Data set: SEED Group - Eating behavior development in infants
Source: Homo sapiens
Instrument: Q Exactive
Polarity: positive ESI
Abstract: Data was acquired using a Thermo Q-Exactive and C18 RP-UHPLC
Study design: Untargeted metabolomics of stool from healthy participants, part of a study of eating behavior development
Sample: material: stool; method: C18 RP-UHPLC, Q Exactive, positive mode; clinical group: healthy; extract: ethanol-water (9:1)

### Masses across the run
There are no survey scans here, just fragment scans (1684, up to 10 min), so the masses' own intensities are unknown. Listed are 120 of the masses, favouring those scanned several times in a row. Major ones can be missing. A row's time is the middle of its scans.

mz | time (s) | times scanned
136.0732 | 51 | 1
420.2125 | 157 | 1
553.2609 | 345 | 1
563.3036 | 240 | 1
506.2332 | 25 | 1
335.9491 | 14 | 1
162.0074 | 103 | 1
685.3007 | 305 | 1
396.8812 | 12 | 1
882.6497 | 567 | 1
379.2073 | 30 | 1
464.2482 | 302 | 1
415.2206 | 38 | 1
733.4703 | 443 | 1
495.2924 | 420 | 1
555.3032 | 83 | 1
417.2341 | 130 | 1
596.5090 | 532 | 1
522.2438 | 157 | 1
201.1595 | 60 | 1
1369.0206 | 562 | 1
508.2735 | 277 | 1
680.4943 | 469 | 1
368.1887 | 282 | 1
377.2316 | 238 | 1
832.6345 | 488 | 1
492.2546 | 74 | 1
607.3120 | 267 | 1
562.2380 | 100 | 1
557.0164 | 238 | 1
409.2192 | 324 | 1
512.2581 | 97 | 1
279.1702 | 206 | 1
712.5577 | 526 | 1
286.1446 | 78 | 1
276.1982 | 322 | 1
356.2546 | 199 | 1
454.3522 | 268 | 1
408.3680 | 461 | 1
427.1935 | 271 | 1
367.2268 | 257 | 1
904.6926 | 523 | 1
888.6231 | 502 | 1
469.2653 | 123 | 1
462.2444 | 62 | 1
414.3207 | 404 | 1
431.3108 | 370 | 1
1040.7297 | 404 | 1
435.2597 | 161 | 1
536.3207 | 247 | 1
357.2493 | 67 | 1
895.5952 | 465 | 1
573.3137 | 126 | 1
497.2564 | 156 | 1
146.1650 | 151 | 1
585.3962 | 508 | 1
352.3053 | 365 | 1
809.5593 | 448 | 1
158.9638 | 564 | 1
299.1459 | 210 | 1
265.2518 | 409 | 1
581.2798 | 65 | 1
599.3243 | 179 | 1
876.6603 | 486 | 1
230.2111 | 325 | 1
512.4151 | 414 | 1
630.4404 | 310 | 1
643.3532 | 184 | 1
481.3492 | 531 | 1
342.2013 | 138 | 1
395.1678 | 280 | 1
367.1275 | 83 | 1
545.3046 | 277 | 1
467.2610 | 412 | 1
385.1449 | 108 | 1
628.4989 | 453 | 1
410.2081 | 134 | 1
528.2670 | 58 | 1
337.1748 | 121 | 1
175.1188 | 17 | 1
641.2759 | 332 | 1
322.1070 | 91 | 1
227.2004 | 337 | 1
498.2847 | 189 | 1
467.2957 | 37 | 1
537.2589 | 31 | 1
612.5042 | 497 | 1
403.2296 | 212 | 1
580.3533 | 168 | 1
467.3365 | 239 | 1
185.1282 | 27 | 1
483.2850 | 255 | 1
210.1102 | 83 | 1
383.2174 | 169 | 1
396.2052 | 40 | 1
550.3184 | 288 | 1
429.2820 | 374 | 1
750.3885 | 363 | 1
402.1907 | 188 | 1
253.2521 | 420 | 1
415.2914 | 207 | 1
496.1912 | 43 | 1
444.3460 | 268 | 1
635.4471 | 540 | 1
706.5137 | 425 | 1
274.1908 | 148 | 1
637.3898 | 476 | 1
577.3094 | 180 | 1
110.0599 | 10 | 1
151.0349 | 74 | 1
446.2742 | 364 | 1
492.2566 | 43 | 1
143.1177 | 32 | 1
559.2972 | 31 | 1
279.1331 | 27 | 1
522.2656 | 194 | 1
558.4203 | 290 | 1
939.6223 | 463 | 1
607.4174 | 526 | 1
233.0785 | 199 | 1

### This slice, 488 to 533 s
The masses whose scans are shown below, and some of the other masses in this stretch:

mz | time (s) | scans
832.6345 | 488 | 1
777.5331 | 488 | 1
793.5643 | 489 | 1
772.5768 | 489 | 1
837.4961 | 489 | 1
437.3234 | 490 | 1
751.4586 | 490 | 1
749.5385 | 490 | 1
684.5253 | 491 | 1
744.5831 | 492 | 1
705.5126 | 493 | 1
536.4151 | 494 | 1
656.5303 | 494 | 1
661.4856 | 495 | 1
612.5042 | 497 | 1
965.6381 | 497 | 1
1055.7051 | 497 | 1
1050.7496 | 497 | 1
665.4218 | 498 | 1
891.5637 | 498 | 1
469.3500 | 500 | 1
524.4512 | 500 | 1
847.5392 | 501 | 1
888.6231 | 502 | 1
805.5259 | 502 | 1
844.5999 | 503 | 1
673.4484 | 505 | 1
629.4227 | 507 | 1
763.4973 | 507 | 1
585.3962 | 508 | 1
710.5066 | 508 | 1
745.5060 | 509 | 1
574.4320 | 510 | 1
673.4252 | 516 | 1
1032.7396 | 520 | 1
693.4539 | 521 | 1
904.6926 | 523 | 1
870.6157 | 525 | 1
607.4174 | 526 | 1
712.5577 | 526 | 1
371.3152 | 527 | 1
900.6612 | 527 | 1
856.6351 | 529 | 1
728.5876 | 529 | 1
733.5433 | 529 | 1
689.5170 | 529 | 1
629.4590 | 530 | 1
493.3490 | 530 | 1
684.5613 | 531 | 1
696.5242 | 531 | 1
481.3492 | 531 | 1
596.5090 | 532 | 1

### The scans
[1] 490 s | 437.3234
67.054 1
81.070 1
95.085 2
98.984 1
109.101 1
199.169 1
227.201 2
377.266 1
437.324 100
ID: Ion formula probably C24H46NaO5+. Confidence 0.68.
Annotated peaks:
67.054: C5H7+
81.070: C6H9+
95.085: C7H11+
109.101: C8H13+
199.169: C12H23O2+
227.201: C14H27O2+
377.266: C21H38NaO4+ loss of C3H8O
437.324: C24H46NaO5+ precursor

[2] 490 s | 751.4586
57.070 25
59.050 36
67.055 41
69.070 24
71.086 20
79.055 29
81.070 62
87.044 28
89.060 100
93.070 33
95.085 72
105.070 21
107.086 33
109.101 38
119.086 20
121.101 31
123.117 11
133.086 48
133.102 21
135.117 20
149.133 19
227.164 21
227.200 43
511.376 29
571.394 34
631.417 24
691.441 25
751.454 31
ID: Ion formula probably C41H67O12+. A better scan would help confirm this. Confidence 0.57.
Annotated peaks:
57.070: C4H9+
59.050: C3H7O+
67.055: C5H7+
69.070: C5H9+
71.086: C5H11+
79.055: C6H7+
81.070: C6H9+
87.044: C4H7O2+
93.070: C7H9+
95.085: C7H11+
105.070: C8H9+
107.086: C8H11+
109.101: C8H13+
119.086: C9H11+
121.101: C9H13+
123.117: C9H15+
135.117: C10H15+
149.133: C11H17+
227.164: C13H23O3+
227.200: C14H27O2+
511.376: C33H51O4+
631.417: C37H59O8+
691.441: C39H63O10+ loss of C2H4O2
751.454: C41H67O12+ precursor

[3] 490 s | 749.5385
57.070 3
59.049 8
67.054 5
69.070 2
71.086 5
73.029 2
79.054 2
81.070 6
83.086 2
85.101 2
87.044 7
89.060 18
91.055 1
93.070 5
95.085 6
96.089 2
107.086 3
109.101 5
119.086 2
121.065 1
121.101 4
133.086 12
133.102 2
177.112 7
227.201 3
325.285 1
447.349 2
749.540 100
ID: Ion C38H78NaO12+, likely [M+Na]+ of C38H78O12; structure open. Another ion of the same compound would help confirm this. Confidence 0.73.
Annotated peaks:
57.070: C4H9+
59.049: C3H7O+
67.054: C5H7+
69.070: C5H9+
71.086: C5H11+
73.029: C3H5O2+
79.054: C6H7+
81.070: C6H9+
83.086: C6H11+
85.101: C6H13+
87.044: C4H7O2+
89.060: C4H9O2+
91.055: C7H7+
93.070: C7H9+
95.085: C7H11+
107.086: C8H11+
109.101: C8H13+
119.086: C9H11+
121.065: C8H9O+
121.101: C9H13+
177.112: C8H17O4+
227.201: C14H27O2+
749.540: C38H78NaO12+ precursor

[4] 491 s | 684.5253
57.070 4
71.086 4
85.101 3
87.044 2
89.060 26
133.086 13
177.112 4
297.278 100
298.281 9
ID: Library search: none. Candidate ion formulas, none certain: C35H74NO11+ 0.57. If right, neutral C35H70O11, [M+NH4]+. Under C35H74NO11+: fragments: 297.278 C19H37O2+, 89.060 C4H9O2+, 57.070 C4H9+.

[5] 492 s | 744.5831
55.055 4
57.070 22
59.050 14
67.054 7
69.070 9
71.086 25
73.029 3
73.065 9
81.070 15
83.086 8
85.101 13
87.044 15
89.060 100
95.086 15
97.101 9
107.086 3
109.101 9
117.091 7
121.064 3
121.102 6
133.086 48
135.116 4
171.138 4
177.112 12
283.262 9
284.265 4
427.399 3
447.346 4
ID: Appears at about the same time as scan 3, and together they fit one molecule, C38H78O12, as [M+Na]+ there and [M+NH4]+ here. [M+NH4]+ of C38H78O12; a weak lead is CCCCCCCCCCCCCCCCOCCOCCOCCOCCOCCOCCOCCOCCOCCOCCOCCO or something close to it. Confidence 0.62.
Annotated peaks:
55.055: C4H7+
57.070: C4H9+
59.050: C3H7O+
67.054: C5H7+
69.070: C5H9+
71.086: C5H11+
73.065: C4H9O+
81.070: C6H9+
83.086: C6H11+
85.101: C6H13+
87.044: C4H7O2+
89.060: C4H9O2+
95.086: C7H11+
97.101: C7H13+
109.101: C8H13+
117.091: C6H13O2+
121.102: C9H13+
171.138: C10H19O2+
177.112: C8H17O4+
283.262: C18H35O2+

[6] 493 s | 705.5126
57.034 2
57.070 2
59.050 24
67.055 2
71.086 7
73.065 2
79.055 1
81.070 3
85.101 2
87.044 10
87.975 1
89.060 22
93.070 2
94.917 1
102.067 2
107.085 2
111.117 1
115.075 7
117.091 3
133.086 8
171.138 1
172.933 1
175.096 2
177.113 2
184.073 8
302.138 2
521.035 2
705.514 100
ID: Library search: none. Candidate ion formulas, none certain: C38H73O11+ 0.62. If right, neutral C38H72O11, [M+H]+. Under C38H73O11+: fragment formulas: 175.096 C8H15O4+, 171.138 C10H19O2+, 117.091 C6H13O2+, 115.075 C6H11O2+, 111.117 C8H15+, 107.085 C8H11+, 93.070 C7H9+, 87.044 C4H7O2+, 85.101 C6H13+, 81.070 C6H9+, 79.055 C6H7+, 73.065 C4H9O+, 71.086 C5H11+, 67.055 C5H7+, 59.050 C3H7O+, 57.070 C4H9+, 57.034 C3H5O+.

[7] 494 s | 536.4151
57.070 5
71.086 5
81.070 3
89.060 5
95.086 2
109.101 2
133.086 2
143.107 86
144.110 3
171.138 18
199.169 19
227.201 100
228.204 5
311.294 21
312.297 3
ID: [M+NH4]+ of C28H54O8; a weak lead is CCCCCCCCCCCC(=O)OCCOCCOCCOCCOCCOC(=O)CCCCC or something close to it. Confidence 0.67. Class: Glycerolipids.
Annotated peaks:
57.070: C4H9+
71.086: C5H11+
143.107: C8H15O2+
171.138: C10H19O2+
199.169: C12H23O2+
227.201: C14H27O2+
311.294: C20H39O2+

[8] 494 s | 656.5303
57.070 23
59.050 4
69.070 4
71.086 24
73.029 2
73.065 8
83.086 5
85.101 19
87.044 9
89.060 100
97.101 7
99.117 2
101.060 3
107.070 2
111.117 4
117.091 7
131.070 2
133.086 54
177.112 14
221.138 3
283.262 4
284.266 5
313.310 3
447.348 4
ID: Likely CCCCCCCCCCCCCCCCOCCOCCOCCOCCOCCOCCOCCOCCOCCO or a close isomer (C34H70O10, [M+NH4]+). Confidence 0.71. Class: Organooxygen compounds.
Annotated peaks:
57.070: C4H9+
69.070: C5H9+
71.086: C5H11+
73.065: C4H9O+
83.086: C6H11+
85.101: C6H13+
87.044: C4H7O2+
97.101: C7H13+
117.091: C6H13O2+
283.262: C18H35O2+

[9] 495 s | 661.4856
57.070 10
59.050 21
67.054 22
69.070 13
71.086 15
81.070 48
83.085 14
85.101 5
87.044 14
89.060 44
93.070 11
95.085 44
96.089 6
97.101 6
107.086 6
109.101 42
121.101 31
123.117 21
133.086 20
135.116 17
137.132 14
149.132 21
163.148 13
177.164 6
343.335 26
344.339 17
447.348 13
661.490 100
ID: Appears at about the same time as scan 8, and the two masses fit one molecule, C34H70O10, as [M+NH4]+ there and [M+Na]+ here. [M+Na]+ of C34H70O10; a weak lead is CCCCCCCCCCCCCCCCOCCOCCOCCOCCOCCOCCOCCOCCOCCO or something close to it. Another ion of the same compound would help confirm this. Confidence 0.50.
Annotated peaks:
57.070: C4H9+
59.050: C3H7O+
67.054: C5H7+
69.070: C5H9+
71.086: C5H11+
81.070: C6H9+
83.085: C6H11+
85.101: C6H13+
87.044: C4H7O2+
93.070: C7H9+
95.085: C7H11+
97.101: C7H13+
107.086: C8H11+
109.101: C8H13+
121.101: C9H13+
123.117: C9H15+
135.116: C10H15+
137.132: C10H17+
149.132: C11H17+
163.148: C12H19+
177.164: C13H21+
343.335: C25H43+
661.490: C34H70NaO10+ precursor

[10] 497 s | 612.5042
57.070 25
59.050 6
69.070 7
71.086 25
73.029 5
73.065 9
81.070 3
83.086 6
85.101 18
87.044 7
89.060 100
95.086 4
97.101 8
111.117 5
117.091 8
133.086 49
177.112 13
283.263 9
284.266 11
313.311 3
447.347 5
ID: [M+NH4]+ of C32H66O9; a weak lead is CCCCCCCCCCCCCCCCOCCOCCOCCOCCOCCOCCOCCOCCO or something close to it. Confidence 0.69. Class: Organooxygen compounds.
Annotated peaks:
57.070: C4H9+
59.050: C3H7O+
69.070: C5H9+
71.086: C5H11+
73.029: C3H5O2+
73.065: C4H9O+
83.086: C6H11+
85.101: C6H13+
87.044: C4H7O2+
97.101: C7H13+
111.117: C8H15+
117.091: C6H13O2+
283.263: C18H35O2+

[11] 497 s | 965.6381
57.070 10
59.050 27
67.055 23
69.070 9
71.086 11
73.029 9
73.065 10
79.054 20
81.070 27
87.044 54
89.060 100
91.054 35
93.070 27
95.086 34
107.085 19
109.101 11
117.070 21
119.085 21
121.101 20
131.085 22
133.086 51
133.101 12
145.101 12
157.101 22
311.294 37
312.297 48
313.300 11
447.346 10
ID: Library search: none. Formula: undetermined. Low-mass fragments fit 157.101 C12H13+, 145.101 C11H13+, 131.085 C10H11+, 121.101 C9H13+, 119.085 C9H11+, 117.070 C9H9+, 109.101 C8H13+, 107.085 C8H11+, 95.086 C7H11+, 93.070 C7H9+, 91.054 C7H7+, 89.060 C4H9O2+, 87.044 C4H7O2+, 81.070 C6H9+, 79.054 C6H7+, 73.065 C4H9O+, 73.029 C3H5O2+, 71.086 C5H11+, 69.070 C5H9+, 67.055 C5H7+, 59.050 C3H7O+, 57.070 C4H9+.

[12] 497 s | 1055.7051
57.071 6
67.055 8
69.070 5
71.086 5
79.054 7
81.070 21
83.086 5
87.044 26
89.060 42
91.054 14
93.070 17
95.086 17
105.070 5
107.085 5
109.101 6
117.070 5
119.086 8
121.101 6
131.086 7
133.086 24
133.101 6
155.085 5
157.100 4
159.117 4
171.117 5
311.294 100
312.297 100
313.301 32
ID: Ion C52H104NaO19+, likely [M+Na]+ of C52H104O19; structure open. Another ion of the same compound would help confirm this. Confidence 0.86.
Annotated peaks:
57.071: C4H9+
67.055: C5H7+
69.070: C5H9+
71.086: C5H11+
79.054: C6H7+
81.070: C6H9+
83.086: C6H11+
87.044: C4H7O2+
89.060: C4H9O2+
91.054: C7H7+
93.070: C7H9+
95.086: C7H11+
105.070: C8H9+
107.085: C8H11+
109.101: C8H13+
117.070: C9H9+
119.086: C9H11+
121.101: C9H13+
131.086: C10H11+
155.085: C12H11+
157.100: C12H13+
171.117: C13H15+
311.294: C20H39O2+

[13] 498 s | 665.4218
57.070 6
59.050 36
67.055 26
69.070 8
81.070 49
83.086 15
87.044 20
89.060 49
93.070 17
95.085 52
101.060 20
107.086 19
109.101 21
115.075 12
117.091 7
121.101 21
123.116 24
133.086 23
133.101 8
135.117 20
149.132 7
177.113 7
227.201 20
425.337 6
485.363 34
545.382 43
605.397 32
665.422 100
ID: Ion formula probably C35H62NaO10+. Confidence 0.77.
Annotated peaks:
57.070: C4H9+
59.050: C3H7O+
67.055: C5H7+
69.070: C5H9+
81.070: C6H9+
83.086: C6H11+
87.044: C4H7O2+
93.070: C7H9+
95.085: C7H11+
101.060: C5H9O2+
107.086: C8H11+
109.101: C8H13+
115.075: C6H11O2+
117.091: C6H13O2+
121.101: C9H13+
123.116: C9H15+
135.117: C10H15+
149.132: C11H17+
227.201: C14H27O2+
425.337: C27H46NaO2+
665.422: C35H62NaO10+ precursor

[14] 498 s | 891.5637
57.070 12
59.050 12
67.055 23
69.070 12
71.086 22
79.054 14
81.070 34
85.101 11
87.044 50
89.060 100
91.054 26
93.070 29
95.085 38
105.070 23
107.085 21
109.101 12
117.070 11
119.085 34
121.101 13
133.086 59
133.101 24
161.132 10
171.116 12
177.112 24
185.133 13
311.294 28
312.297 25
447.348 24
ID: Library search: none. Formula: undetermined. Low-mass fragments fit 171.116 C13H15+, 161.132 C12H17+, 121.101 C9H13+, 119.085 C9H11+, 117.070 C9H9+, 109.101 C8H13+, 107.085 C8H11+, 105.070 C8H9+, 95.085 C7H11+, 93.070 C7H9+, 91.054 C7H7+, 89.060 C4H9O2+, 87.044 C4H7O2+, 85.101 C6H13+, 81.070 C6H9+, 79.054 C6H7+, 71.086 C5H11+, 69.070 C5H9+, 67.055 C5H7+, 59.050 C3H7O+, 57.070 C4H9+.

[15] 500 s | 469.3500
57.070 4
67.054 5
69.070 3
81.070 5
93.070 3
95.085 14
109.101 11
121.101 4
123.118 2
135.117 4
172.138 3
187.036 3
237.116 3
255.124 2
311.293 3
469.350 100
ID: Ion formula probably C27H49O6+.
Annotated peaks:
57.070: C4H9+
67.054: C5H7+
69.070: C5H9+
81.070: C6H9+
93.070: C7H9+
95.085: C7H11+
109.101: C8H13+
121.101: C9H13+
123.118: C9H15+
135.117: C10H15+
255.124: C13H19O5+
311.293: C20H39O2+
469.350: C27H49O6+ precursor

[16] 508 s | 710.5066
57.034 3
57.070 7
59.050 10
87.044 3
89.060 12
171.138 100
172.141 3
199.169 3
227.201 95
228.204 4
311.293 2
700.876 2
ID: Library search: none. Formula: undetermined. Low-mass fragments fit 171.138 C10H19O2+, 89.060 C4H9O2+, 59.050 C3H7O+, 57.070 C4H9+.

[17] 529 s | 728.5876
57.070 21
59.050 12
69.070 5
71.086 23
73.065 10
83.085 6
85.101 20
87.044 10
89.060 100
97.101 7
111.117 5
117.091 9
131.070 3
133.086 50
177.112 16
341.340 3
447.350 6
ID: [M+NH4]+ of C38H78O11; a weak lead is CCCCCCCCCCCCCCCCCCOCCOCCOCCOCCOCCOCCOCCOCCOCCOCCO or something close to it. Confidence 0.69. Class: Organooxygen compounds.
Annotated peaks:
57.070: C4H9+
59.050: C3H7O+
69.070: C5H9+
71.086: C5H11+
73.065: C4H9O+
83.085: C6H11+
85.101: C6H13+
87.044: C4H7O2+
97.101: C7H13+
111.117: C8H15+
117.091: C6H13O2+

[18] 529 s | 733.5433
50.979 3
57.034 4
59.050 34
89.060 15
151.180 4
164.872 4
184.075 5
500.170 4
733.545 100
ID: Elutes with scan 17, and the two masses fit one molecule, C38H78O11, as [M+NH4]+ there and [M+Na]+ here. [M+Na]+ of C38H78O11; a weak lead is CCCCCCCCCCCCCCCCCCOCCOCCOCCOCCOCCOCCOCCOCCOCCOCCO or something close to it. Confidence 0.51. Class: Organooxygen compounds. Another ion of the same compound would help confirm this.
Annotated peaks:
57.034: C3H5O+
59.050: C3H7O+
733.545: C38H78NaO11+ precursor

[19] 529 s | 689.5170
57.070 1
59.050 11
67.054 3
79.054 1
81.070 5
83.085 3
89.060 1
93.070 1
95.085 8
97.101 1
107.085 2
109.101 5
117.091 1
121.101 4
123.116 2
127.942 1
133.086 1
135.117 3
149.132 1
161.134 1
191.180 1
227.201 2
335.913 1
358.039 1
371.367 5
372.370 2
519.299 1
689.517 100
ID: [M+Na]+ of C36H74O10; a weak lead is CCCCCCCCCCCCOCC(C)OCC(C)OCC(C)OCC(C)OCC(C)OCC(C)OCCOCCOCCO or something close to it. Confidence 0.50. Class: Organooxygen compounds. Another ion of the same compound would help confirm this.
Annotated peaks:
57.070: C4H9+
59.050: C3H7O+
67.054: C5H7+
79.054: C6H7+
81.070: C6H9+
83.085: C6H11+
93.070: C7H9+
95.085: C7H11+
97.101: C7H13+
107.085: C8H11+
109.101: C8H13+
117.091: C6H13O2+
121.101: C9H13+
123.116: C9H15+
135.117: C10H15+
149.132: C11H17+
191.180: C14H23+
227.201: C14H27O2+
371.367: C27H47+
689.517: C36H74NaO10+ precursor

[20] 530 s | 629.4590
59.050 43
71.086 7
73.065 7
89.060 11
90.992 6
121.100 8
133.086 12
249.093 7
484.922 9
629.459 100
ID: [M+Na]+ of C33H66O9; a weak lead is CCCCCCCCCCCCCCCCCC(=O)OCCOCCOCCOCCOCCOCCOCCOC or something close to it. Another ion of the same compound would help confirm this. Confidence 0.52.
Annotated peaks:
59.050: C3H7O+
71.086: C5H11+
73.065: C4H9O+
121.100: C9H13+
249.093: C8H18NaO7+
629.459: C33H66NaO9+ precursor

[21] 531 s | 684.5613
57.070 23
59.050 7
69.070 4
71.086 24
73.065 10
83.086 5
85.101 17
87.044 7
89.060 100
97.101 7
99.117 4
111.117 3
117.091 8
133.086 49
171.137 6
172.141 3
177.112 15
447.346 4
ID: Appears at about the same time as scan 19, and the two masses fit one molecule, C36H74O10, as [M+Na]+ there and [M+NH4]+ here. From this scan alone: [M+NH4]+ of C36H74O10; a weak lead is CCCCCCCCCCCCCCCCCCOCCOCCOCCOCCOCCOCCOCCOCCOCCO or something close to it. Confidence 0.55. Class: Organooxygen compounds.
Annotated peaks:
57.070: C4H9+
59.050: C3H7O+
71.086: C5H11+
73.065: C4H9O+
83.086: C6H11+
85.101: C6H13+
87.044: C4H7O2+
97.101: C7H13+
99.117: C7H15+
117.091: C6H13O2+
171.137: C10H19O2+

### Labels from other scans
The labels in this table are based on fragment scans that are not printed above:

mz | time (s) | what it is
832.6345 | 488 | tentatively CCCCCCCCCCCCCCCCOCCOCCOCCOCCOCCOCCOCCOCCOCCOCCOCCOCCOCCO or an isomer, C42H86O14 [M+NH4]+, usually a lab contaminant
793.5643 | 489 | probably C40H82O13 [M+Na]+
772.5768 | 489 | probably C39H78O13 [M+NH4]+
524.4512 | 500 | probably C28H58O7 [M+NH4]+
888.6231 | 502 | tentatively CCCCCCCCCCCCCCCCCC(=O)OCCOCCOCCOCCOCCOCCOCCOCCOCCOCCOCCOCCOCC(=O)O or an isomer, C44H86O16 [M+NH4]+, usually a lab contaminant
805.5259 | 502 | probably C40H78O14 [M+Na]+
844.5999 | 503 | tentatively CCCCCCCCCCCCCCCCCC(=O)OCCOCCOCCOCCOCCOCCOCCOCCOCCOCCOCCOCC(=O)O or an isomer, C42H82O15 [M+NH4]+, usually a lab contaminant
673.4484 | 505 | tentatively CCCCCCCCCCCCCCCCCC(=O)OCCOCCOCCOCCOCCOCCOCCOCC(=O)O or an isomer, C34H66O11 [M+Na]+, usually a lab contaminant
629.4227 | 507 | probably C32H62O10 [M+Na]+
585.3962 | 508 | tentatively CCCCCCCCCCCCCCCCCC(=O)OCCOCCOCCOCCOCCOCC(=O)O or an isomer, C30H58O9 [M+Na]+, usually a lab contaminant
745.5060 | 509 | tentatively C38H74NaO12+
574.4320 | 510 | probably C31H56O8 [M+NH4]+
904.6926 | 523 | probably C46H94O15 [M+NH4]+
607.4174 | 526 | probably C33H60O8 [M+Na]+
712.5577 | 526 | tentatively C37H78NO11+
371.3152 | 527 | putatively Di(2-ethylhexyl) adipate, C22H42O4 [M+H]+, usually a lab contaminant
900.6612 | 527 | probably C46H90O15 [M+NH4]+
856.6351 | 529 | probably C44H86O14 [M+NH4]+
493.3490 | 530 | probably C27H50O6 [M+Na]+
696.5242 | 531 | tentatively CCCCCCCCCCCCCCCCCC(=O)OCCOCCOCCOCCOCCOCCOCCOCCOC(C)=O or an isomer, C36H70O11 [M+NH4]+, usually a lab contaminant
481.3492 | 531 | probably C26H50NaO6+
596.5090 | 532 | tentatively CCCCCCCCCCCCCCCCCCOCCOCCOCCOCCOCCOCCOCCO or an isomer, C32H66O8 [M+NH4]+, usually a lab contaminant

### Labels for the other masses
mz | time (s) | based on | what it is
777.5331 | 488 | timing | probably [M+Na]+ of the molecule that gives 772.5768 (C39H78O13)
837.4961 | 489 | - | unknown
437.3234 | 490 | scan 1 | tentatively C24H46NaO5+
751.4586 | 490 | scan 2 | tentatively C41H67O12+
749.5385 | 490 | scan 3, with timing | probably [M+Na]+ of the molecule that gives 744.5831 (C38H78O12), usually a lab contaminant
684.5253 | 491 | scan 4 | unknown
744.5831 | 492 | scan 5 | tentatively CCCCCCCCCCCCCCCCOCCOCCOCCOCCOCCOCCOCCOCCOCCOCCOCCO or an isomer, C38H78O12 [M+NH4]+, usually a lab contaminant
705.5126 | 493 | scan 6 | unknown
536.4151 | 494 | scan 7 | tentatively CCCCCCCCCCCC(=O)OCCOCCOCCOCCOCCOC(=O)CCCCC or an isomer, C28H54O8 [M+NH4]+, usually a lab contaminant
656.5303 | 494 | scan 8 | likely CCCCCCCCCCCCCCCCOCCOCCOCCOCCOCCOCCOCCOCCOCCO or an isomer, C34H70O10 [M+NH4]+, usually a lab contaminant
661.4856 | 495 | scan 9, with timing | probably [M+Na]+ of the molecule that gives 656.5303 (likely CCCCCCCCCCCCCCCCOCCOCCOCCOCCOCCOCCOCCOCCOCCO or an isomer), usually a lab contaminant
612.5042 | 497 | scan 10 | tentatively CCCCCCCCCCCCCCCCOCCOCCOCCOCCOCCOCCOCCOCCO or an isomer, C32H66O9 [M+NH4]+, usually a lab contaminant
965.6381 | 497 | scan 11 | unknown
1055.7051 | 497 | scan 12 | probably C52H104O19 [M+Na]+
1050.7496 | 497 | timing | probably [M+NH4]+ of the molecule that gives 1055.7051 (C52H104O19)
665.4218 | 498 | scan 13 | tentatively C35H62NaO10+
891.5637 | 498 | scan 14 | unknown
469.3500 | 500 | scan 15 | tentatively C27H49O6+
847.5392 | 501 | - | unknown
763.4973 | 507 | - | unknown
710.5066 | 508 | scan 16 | unknown
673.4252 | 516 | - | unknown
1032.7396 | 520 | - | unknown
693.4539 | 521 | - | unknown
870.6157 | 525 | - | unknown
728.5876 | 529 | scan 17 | tentatively CCCCCCCCCCCCCCCCCCOCCOCCOCCOCCOCCOCCOCCOCCOCCOCCO or an isomer, C38H78O11 [M+NH4]+, usually a lab contaminant
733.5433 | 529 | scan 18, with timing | probably [M+Na]+ of the molecule that gives 728.5876 (C38H78O11), usually a lab contaminant
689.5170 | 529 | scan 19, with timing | tentatively CCCCCCCCCCCCOCC(C)OCC(C)OCC(C)OCC(C)OCC(C)OCC(C)OCCOCCOCCO or an isomer, C36H74O10 [M+Na]+, usually a lab contaminant, though it may just be [M+Na]+ of the molecule that gives 684.5613 (C36H74O10), usually a lab contaminant
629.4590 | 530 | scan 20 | tentatively CCCCCCCCCCCCCCCCCC(=O)OCCOCCOCCOCCOCCOCCOCCOC or an isomer, C33H66O9 [M+Na]+, usually a lab contaminant
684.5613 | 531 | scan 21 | tentatively CCCCCCCCCCCCCCCCCCOCCOCCOCCOCCOCCOCCOCCOCCOCCO or an isomer, C36H74O10 [M+NH4]+, usually a lab contaminant

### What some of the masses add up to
- At 489 s, 2 masses probably come from one molecule, C39H78O13: 772.5768 [M+NH4]+ and 777.5331 [M+Na]+.
- At 492 s, 2 masses probably come from one molecule, tentatively CCCCCCCCCCCCCCCCOCCOCCOCCOCCOCCOCCOCCOCCOCCOCCOCCO or an isomer (C38H78O12), usually a lab contaminant: 744.5831 [M+NH4]+ and 749.5385 [M+Na]+.
- At 494 s, 2 masses probably come from one molecule, likely CCCCCCCCCCCCCCCCOCCOCCOCCOCCOCCOCCOCCOCCOCCO or an isomer (C34H70O10), usually a lab contaminant: 656.5303 [M+NH4]+ and 661.4856 [M+Na]+.
- At 497 s, 2 masses probably come from one molecule, C52H104O19: 1055.7051 [M+Na]+ and 1050.7496 [M+NH4]+.
- At 529 s, 2 masses probably come from one molecule, tentatively CCCCCCCCCCCCCCCCCCOCCOCCOCCOCCOCCOCCOCCOCCOCCOCCO or an isomer (C38H78O11), usually a lab contaminant: 728.5876 [M+NH4]+ and 733.5433 [M+Na]+.